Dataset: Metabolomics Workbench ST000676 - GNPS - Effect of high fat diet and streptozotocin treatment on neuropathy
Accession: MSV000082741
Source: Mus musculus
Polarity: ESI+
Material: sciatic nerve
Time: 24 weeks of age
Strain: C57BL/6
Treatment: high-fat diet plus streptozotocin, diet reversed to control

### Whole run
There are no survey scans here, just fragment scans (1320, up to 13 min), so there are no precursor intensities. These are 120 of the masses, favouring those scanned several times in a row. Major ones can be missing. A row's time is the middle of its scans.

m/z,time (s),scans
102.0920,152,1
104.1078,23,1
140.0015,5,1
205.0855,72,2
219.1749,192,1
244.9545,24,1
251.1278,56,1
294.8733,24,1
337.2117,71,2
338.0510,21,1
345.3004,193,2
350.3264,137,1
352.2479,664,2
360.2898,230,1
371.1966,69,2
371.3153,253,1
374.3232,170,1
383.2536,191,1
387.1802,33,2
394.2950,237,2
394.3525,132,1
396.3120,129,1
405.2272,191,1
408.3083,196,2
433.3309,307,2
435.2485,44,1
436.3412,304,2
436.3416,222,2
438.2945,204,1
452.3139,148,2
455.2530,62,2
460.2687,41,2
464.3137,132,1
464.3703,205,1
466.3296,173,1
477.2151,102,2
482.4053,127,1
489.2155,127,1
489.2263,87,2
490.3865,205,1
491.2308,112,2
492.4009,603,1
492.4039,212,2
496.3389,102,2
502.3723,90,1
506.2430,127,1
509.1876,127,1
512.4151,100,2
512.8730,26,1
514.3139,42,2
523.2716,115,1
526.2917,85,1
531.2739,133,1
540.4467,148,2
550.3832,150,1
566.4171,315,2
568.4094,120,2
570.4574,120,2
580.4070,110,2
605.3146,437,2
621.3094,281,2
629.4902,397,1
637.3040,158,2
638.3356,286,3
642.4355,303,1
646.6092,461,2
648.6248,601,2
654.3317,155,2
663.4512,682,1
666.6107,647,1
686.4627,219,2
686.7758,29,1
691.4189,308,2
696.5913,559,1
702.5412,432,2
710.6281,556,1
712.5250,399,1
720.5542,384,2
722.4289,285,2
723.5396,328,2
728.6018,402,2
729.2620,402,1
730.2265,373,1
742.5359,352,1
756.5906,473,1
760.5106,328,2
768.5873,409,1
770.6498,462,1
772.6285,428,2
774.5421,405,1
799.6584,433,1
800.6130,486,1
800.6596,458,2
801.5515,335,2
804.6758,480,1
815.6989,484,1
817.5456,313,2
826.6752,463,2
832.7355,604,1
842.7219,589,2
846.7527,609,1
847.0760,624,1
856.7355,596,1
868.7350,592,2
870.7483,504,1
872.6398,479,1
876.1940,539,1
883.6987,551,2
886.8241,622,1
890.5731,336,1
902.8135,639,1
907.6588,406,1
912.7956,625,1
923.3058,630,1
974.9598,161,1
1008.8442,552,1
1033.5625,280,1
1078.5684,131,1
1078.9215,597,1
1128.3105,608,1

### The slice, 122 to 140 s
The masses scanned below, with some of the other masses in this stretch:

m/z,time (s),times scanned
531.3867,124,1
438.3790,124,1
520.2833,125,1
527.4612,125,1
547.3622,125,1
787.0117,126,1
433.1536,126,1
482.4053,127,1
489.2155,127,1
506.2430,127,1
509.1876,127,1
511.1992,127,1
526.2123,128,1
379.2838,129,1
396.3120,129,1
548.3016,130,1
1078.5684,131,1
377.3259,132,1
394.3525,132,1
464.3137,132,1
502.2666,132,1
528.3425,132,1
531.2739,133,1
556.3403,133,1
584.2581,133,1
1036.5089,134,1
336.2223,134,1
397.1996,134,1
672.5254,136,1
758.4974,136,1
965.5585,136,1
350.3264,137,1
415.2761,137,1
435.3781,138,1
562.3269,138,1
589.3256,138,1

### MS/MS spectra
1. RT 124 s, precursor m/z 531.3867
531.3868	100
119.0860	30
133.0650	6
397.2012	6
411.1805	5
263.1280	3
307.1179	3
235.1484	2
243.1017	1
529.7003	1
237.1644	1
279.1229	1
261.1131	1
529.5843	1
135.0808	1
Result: Likely formula C27H56O8 ([M+Na]+, ion C27H56NaO8+). Estimated probability 0.83. Class: Organooxygen compounds. This ion alone may not settle the call.
Fragment ions: 119.0860 = C9H11+; 133.0650 = C9H9O+; 531.3868 = C27H56NaO8+ precursor

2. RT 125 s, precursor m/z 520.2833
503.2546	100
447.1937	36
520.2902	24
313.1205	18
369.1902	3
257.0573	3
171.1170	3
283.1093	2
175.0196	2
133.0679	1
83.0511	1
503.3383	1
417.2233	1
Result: Tentative formulas, best first: C27H42N3O5S+, score 0.29.

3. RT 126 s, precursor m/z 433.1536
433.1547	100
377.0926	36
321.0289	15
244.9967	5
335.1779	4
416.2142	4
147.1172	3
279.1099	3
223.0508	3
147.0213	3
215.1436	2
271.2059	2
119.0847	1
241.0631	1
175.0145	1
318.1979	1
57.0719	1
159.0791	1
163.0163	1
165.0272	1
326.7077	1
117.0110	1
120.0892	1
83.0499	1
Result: Mass differences fit C4H8 to 377.0926, H3PO4 to 335.1779. Small ions: 147.1172 C11H15+.

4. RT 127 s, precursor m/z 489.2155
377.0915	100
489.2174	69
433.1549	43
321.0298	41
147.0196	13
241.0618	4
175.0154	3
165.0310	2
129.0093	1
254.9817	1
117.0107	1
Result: Tentative composition C23H39O7P2+. This ion alone may not settle the call. Estimated probability 0.80.
Fragment ions: 147.0196 = C5H8O3P+; 321.0298 = C11H15O7P2+; 377.0915 = C15H23O7P2+; 433.1549 = C19H31O7P2+ (C4H8 lost); 489.2174 = C23H39O7P2+ precursor

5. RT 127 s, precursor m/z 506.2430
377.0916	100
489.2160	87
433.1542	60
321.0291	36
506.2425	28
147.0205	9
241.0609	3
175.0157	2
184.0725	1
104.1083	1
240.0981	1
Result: Likely formula C23H38O7P2 ([M+NH4]+, ion C23H42NO7P2+). Estimated probability 0.81.
Candidates for C23H38O7P2 [M+NH4]+, with the chance of each: 18% CC(C)(C)c1cc(C(C)(C)C)c(OP2OCC3(CO2)COP(=O)(O)OC3)c(C(C)(C)C)c1 (in silico); 82% none of these
Fragment ions: 147.0205 = C5H8O3P+; 321.0291 = C11H15O7P2+; 377.0916 = C15H23O7P2+; 433.1542 = C19H31O7P2+ (C4H11N lost); 489.2160 = C23H39O7P2+ (NH3 lost); 506.2425 = C23H42NO7P2+ precursor

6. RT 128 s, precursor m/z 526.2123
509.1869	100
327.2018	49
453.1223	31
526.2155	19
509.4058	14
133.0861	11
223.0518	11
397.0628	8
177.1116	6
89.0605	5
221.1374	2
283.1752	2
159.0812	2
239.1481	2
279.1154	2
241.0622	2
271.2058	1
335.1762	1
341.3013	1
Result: Mass differences fit NH3 to 509.1869. Small ions: 89.0605 C4H9O2+.

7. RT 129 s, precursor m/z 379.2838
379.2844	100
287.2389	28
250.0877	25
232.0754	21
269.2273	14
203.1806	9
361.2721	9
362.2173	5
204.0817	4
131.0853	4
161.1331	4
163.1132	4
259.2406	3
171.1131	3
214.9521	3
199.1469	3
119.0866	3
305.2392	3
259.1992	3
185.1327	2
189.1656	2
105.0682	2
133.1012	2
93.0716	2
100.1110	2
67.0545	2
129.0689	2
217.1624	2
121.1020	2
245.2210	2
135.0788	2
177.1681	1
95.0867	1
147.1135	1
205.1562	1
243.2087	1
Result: Composition C23H39O4+; not identified further. This scan alone may not settle the call. Estimated probability 0.94.
Fragment ions: 67.0545 = C5H7+; 95.0867 = C7H11+; 119.0866 = C9H11+; 121.1020 = C9H13+; 129.0689 = C10H9+; 131.0853 = C10H11+; 133.1012 = C10H13+; 161.1331 = C12H17+; 185.1327 = C14H17+; 203.1806 = C15H23+; 259.2406 = C19H31+; 269.2273 = C20H29+; 287.2389 = C20H31O+ (C3H8O3 lost); 361.2721 = C23H37O3+ (H2O lost); 379.2844 = C23H39O4+ precursor

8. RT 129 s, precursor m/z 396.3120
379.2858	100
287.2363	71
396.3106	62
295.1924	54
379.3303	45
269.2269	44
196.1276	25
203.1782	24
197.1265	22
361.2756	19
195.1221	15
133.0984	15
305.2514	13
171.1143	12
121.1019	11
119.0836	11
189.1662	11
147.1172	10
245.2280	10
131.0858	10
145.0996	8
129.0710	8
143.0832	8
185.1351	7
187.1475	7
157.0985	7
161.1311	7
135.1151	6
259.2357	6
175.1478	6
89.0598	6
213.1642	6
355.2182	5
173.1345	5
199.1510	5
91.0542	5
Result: Likely the lipid MG 20:4 (C23H38O4, [M+NH4]+). Estimated probability 0.83.
Fragment ions: 91.0542 = C7H7+; 121.1019 = C9H13+; 129.0710 = C10H9+; 131.0858 = C10H11+; 147.1172 = C11H15+; 175.1478 = C13H19+; 187.1475 = C14H19+; 203.1782 = C15H23+; 213.1642 = C16H21+; 245.2280 = C18H29+; 269.2269 = C20H29+; 287.2363 = C20H31O+; 295.1924 = C17H27O4+; 361.2756 = C23H37O3+ (H2O + NH3 lost); 379.2858 = C23H39O4+ (NH3 lost); 396.3106 = C23H42NO4+ precursor

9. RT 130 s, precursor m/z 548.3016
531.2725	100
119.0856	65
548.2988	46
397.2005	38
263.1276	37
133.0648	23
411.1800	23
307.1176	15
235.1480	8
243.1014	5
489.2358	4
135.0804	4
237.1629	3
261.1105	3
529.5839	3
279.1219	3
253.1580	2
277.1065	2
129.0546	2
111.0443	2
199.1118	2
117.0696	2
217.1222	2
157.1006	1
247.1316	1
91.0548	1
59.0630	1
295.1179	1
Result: Likely formula C33H38O6 ([M+NH4]+, ion C33H42NO6+). Estimated probability 0.89.
Fragment ions: 119.0856 = C9H11+; 133.0648 = C9H9O+; 235.1480 = C18H19+; 243.1014 = C15H15O3+; 263.1276 = C15H19O4+; 307.1176 = C16H19O6+; 397.2005 = C24H29O5+; 411.1800 = C24H27O6+; 531.2725 = C33H39O6+ (NH3 lost); 548.2988 = C33H42NO6+ precursor

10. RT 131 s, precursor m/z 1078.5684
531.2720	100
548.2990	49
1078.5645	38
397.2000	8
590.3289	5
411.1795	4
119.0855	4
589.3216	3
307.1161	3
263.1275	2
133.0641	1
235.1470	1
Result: Elutes with scan 9, and the two masses fit one molecule, C33H38O6, as [M+NH4]+ there and [2M+NH4]+ here. That would make the ion C66H80NO12+.

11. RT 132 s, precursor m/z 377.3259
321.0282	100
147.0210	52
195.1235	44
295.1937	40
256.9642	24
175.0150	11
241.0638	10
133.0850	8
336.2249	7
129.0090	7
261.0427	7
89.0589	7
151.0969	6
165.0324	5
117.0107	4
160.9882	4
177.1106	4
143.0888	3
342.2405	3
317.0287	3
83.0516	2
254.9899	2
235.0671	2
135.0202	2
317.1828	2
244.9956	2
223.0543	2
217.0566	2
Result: Tentative composition C21H45O5+.

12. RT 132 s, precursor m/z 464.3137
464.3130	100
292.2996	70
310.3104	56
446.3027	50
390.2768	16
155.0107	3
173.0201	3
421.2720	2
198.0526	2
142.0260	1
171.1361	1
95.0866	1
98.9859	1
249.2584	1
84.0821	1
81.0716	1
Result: [M+H]+ of LPE O-18:2, C23H46NO6P. Estimated probability 0.94.
Fragment ions: 155.0107 = C3H8O5P+; 173.0201 = C3H10O6P+; 292.2996 = C20H38N+; 310.3104 = C20H40NO+; 390.2768 = C20H41NO4P+ (C3H6O2 lost); 446.3027 = C23H45NO5P+ (H2O lost); 464.3130 = C23H47NO6P+ precursor

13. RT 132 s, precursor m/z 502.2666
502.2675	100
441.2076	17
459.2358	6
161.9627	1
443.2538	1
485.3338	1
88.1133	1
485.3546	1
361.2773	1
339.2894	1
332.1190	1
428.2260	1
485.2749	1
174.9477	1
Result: Appears at about the same time as scan 12, and together they fit one molecule, C23H46NO6P, as [M+H]+ there and [M+K]+ here. Tentatively the lipid LPE O-18:2 (C23H46NO6P, [M+K]+). This ion alone may not settle the call. Estimated probability 0.63.
Fragment ions: 88.1133 = C5H14N+; 502.2675 = C23H46KNO6P+ precursor

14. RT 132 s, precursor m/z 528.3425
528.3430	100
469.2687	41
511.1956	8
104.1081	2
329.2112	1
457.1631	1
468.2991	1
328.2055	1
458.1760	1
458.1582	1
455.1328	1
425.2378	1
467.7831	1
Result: Likely formula C26H52NO6P ([M+Na]+, ion C26H52NNaO6P+). Estimated probability 0.98. Class: Glycerophospholipids.
Fragment ions: 104.1081 = C5H14NO+; 469.2687 = C23H43NaO6P+ (C3H9N lost); 528.3430 = C26H52NNaO6P+ precursor

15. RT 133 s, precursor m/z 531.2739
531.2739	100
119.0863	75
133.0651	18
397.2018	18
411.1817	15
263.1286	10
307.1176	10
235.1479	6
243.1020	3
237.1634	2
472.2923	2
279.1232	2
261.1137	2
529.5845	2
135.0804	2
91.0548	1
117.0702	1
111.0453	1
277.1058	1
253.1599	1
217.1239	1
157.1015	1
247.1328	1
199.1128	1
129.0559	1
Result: Elutes with scan 9, and together they fit one molecule, C33H38O6, as [M+NH4]+ there and [M+H]+ here. That would make the ion C33H39O6+.
Fragment ions: 119.0863 = C9H11+; 133.0651 = C9H9O+; 235.1479 = C18H19+; 243.1020 = C15H15O3+; 263.1286 = C15H19O4+; 307.1176 = C16H19O6+; 397.2018 = C24H29O5+; 411.1817 = C24H27O6+; 531.2739 = C33H39O6+ precursor

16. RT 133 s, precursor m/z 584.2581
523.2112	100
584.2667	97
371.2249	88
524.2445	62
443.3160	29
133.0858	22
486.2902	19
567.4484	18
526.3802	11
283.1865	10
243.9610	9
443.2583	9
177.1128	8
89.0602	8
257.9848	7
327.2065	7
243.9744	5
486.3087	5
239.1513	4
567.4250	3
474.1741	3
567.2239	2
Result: Tentative composition C24H42NO15+. The call may need more than this one scan.

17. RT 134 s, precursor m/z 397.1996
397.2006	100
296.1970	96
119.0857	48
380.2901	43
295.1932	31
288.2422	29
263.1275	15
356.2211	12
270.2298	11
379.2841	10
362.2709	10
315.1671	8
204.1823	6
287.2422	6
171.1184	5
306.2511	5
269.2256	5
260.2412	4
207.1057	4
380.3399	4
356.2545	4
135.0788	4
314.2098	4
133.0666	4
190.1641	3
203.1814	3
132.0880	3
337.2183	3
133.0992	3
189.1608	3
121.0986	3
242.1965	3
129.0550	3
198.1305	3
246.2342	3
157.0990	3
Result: Tentative composition C24H29O5+. This scan alone may not settle the call.

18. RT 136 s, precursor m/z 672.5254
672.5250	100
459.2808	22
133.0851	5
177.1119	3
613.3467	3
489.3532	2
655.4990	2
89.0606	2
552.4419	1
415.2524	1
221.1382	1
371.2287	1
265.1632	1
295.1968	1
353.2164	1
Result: Likely formula C34H70O11 ([M+NH4]+, ion C34H74NO11+). Estimated probability 0.86. Class: Organooxygen compounds.
Candidates for C34H70O11 [M+NH4]+, with the chance of each: 35% CCCCCCCCCCCCCCOCCOCCOCCOCCOCCOCCOCCOCCOCCOCCO; 5% CCCCCCCCCCCCC(C)OCCOCCOCCOCCOCCOCCOCCOCCOCCOCCO (in silico); 60% none of these
Fragment ions: 89.0606 = C4H9O2+; 133.0851 = C6H13O3+; 177.1119 = C8H17O4+; 221.1382 = C10H21O5+; 415.2524 = C18H39O10+; 459.2808 = C20H43O11+; 655.4990 = C34H71O11+ (NH3 lost); 672.5250 = C34H74NO11+ precursor

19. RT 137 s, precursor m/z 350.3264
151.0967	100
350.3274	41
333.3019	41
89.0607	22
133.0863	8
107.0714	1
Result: Tentatively 2-[2-(2-tridecoxyethoxy)ethoxy]ethanol, CCCCCCCCCCCCCOCCOCCOCCO or a related isomer (C19H40O4, [M+NH4]+). Estimated probability 0.51. Class: Organooxygen compounds.
Fragment ions: 151.0967 = C6H15O4+; 333.3019 = C19H41O4+ (NH3 lost); 350.3274 = C19H44NO4+ precursor

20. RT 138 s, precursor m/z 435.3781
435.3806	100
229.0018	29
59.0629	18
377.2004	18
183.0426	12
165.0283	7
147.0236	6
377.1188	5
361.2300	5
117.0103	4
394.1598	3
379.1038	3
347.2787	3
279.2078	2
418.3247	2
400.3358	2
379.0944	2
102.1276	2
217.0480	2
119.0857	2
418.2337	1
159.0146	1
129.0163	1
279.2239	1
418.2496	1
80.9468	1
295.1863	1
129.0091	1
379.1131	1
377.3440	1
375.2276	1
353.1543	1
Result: Tentative composition C23H51N2O5+. This ion alone may not settle the call.

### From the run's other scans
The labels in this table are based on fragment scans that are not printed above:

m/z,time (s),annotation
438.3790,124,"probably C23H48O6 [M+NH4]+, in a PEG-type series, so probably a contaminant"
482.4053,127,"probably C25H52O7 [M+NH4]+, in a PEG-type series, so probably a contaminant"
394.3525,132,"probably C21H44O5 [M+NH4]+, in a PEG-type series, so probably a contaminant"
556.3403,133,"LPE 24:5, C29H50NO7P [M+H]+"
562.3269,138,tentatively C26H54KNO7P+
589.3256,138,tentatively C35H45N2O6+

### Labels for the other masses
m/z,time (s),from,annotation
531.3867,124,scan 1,probably C27H56O8 [M+Na]+
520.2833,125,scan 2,unknown
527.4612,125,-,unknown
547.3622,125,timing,probably [M+K]+ of the molecule that gives 531.3867 (C27H56O8)
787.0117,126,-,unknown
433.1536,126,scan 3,unknown
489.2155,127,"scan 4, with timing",probably [M+H]+ of the molecule that gives 506.2430 (C23H38O7P2)
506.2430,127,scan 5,probably C23H38O7P2 [M+NH4]+
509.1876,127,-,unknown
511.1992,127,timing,probably [M+Na]+ of the molecule that gives 506.2430 (C23H38O7P2)
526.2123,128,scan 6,unknown
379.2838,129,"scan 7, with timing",probably [M+H]+ of the molecule that gives 396.3120 (likely MG 20:4)
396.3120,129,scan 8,"likely MG 20:4, C23H38O4 [M+NH4]+"
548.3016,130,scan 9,probably C33H38O6 [M+NH4]+
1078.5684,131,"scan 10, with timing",probably [2M+NH4]+ of the molecule that gives 548.3016 (C33H38O6)
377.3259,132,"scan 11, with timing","probably [M+H]+ of the molecule that gives 394.3525 (C21H44O5), in a PEG-type series, so probably a contaminant"
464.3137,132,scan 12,"LPE O-18:2, C23H46NO6P [M+H]+"
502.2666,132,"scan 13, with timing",probably [M+K]+ of the molecule that gives 464.3137 (LPE O-18:2)
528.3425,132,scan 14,probably C26H52NO6P [M+Na]+
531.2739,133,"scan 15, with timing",probably [M+H]+ of the molecule that gives 548.3016 (C33H38O6)
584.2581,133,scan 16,tentatively C24H42NO15+
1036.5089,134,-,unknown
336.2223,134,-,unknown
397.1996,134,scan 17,tentatively C24H29O5+
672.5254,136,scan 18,probably C34H70O11 [M+NH4]+
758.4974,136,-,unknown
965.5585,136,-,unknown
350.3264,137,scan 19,"tentatively 2-[2-(2-tridecoxyethoxy)ethoxy]ethanol or an isomer, C19H40O4 [M+NH4]+, usually a lab contaminant"
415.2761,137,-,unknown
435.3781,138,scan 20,tentatively C23H51N2O5+

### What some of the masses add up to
- At 124 s, 2 masses probably come from one molecule, C27H56O8: 531.3867 [M+Na]+ and 547.3622 [M+K]+.
- At 127 s, 3 masses probably come from one molecule, C23H38O7P2: 506.2430 [M+NH4]+, 489.2155 [M+H]+ and 511.1992 [M+Na]+.
- At 129 s, 2 masses probably come from one molecule, likely MG 20:4 (C23H38O4): 396.3120 [M+NH4]+ and 379.2838 [M+H]+.
- At 130 s, 3 masses probably come from one molecule, C33H38O6: 548.3016 [M+NH4]+, 531.2739 [M+H]+ and 1078.5684 [2M+NH4]+.
- At 132 s, 2 masses probably come from one molecule, C21H44O5, in a PEG-type series, so probably a contaminant: 394.3525 [M+NH4]+ and 377.3259 [M+H]+.
- At 132 s, 2 masses probably come from one molecule, LPE O-18:2 (C23H46NO6P): 464.3137 [M+H]+ and 502.2666 [M+K]+.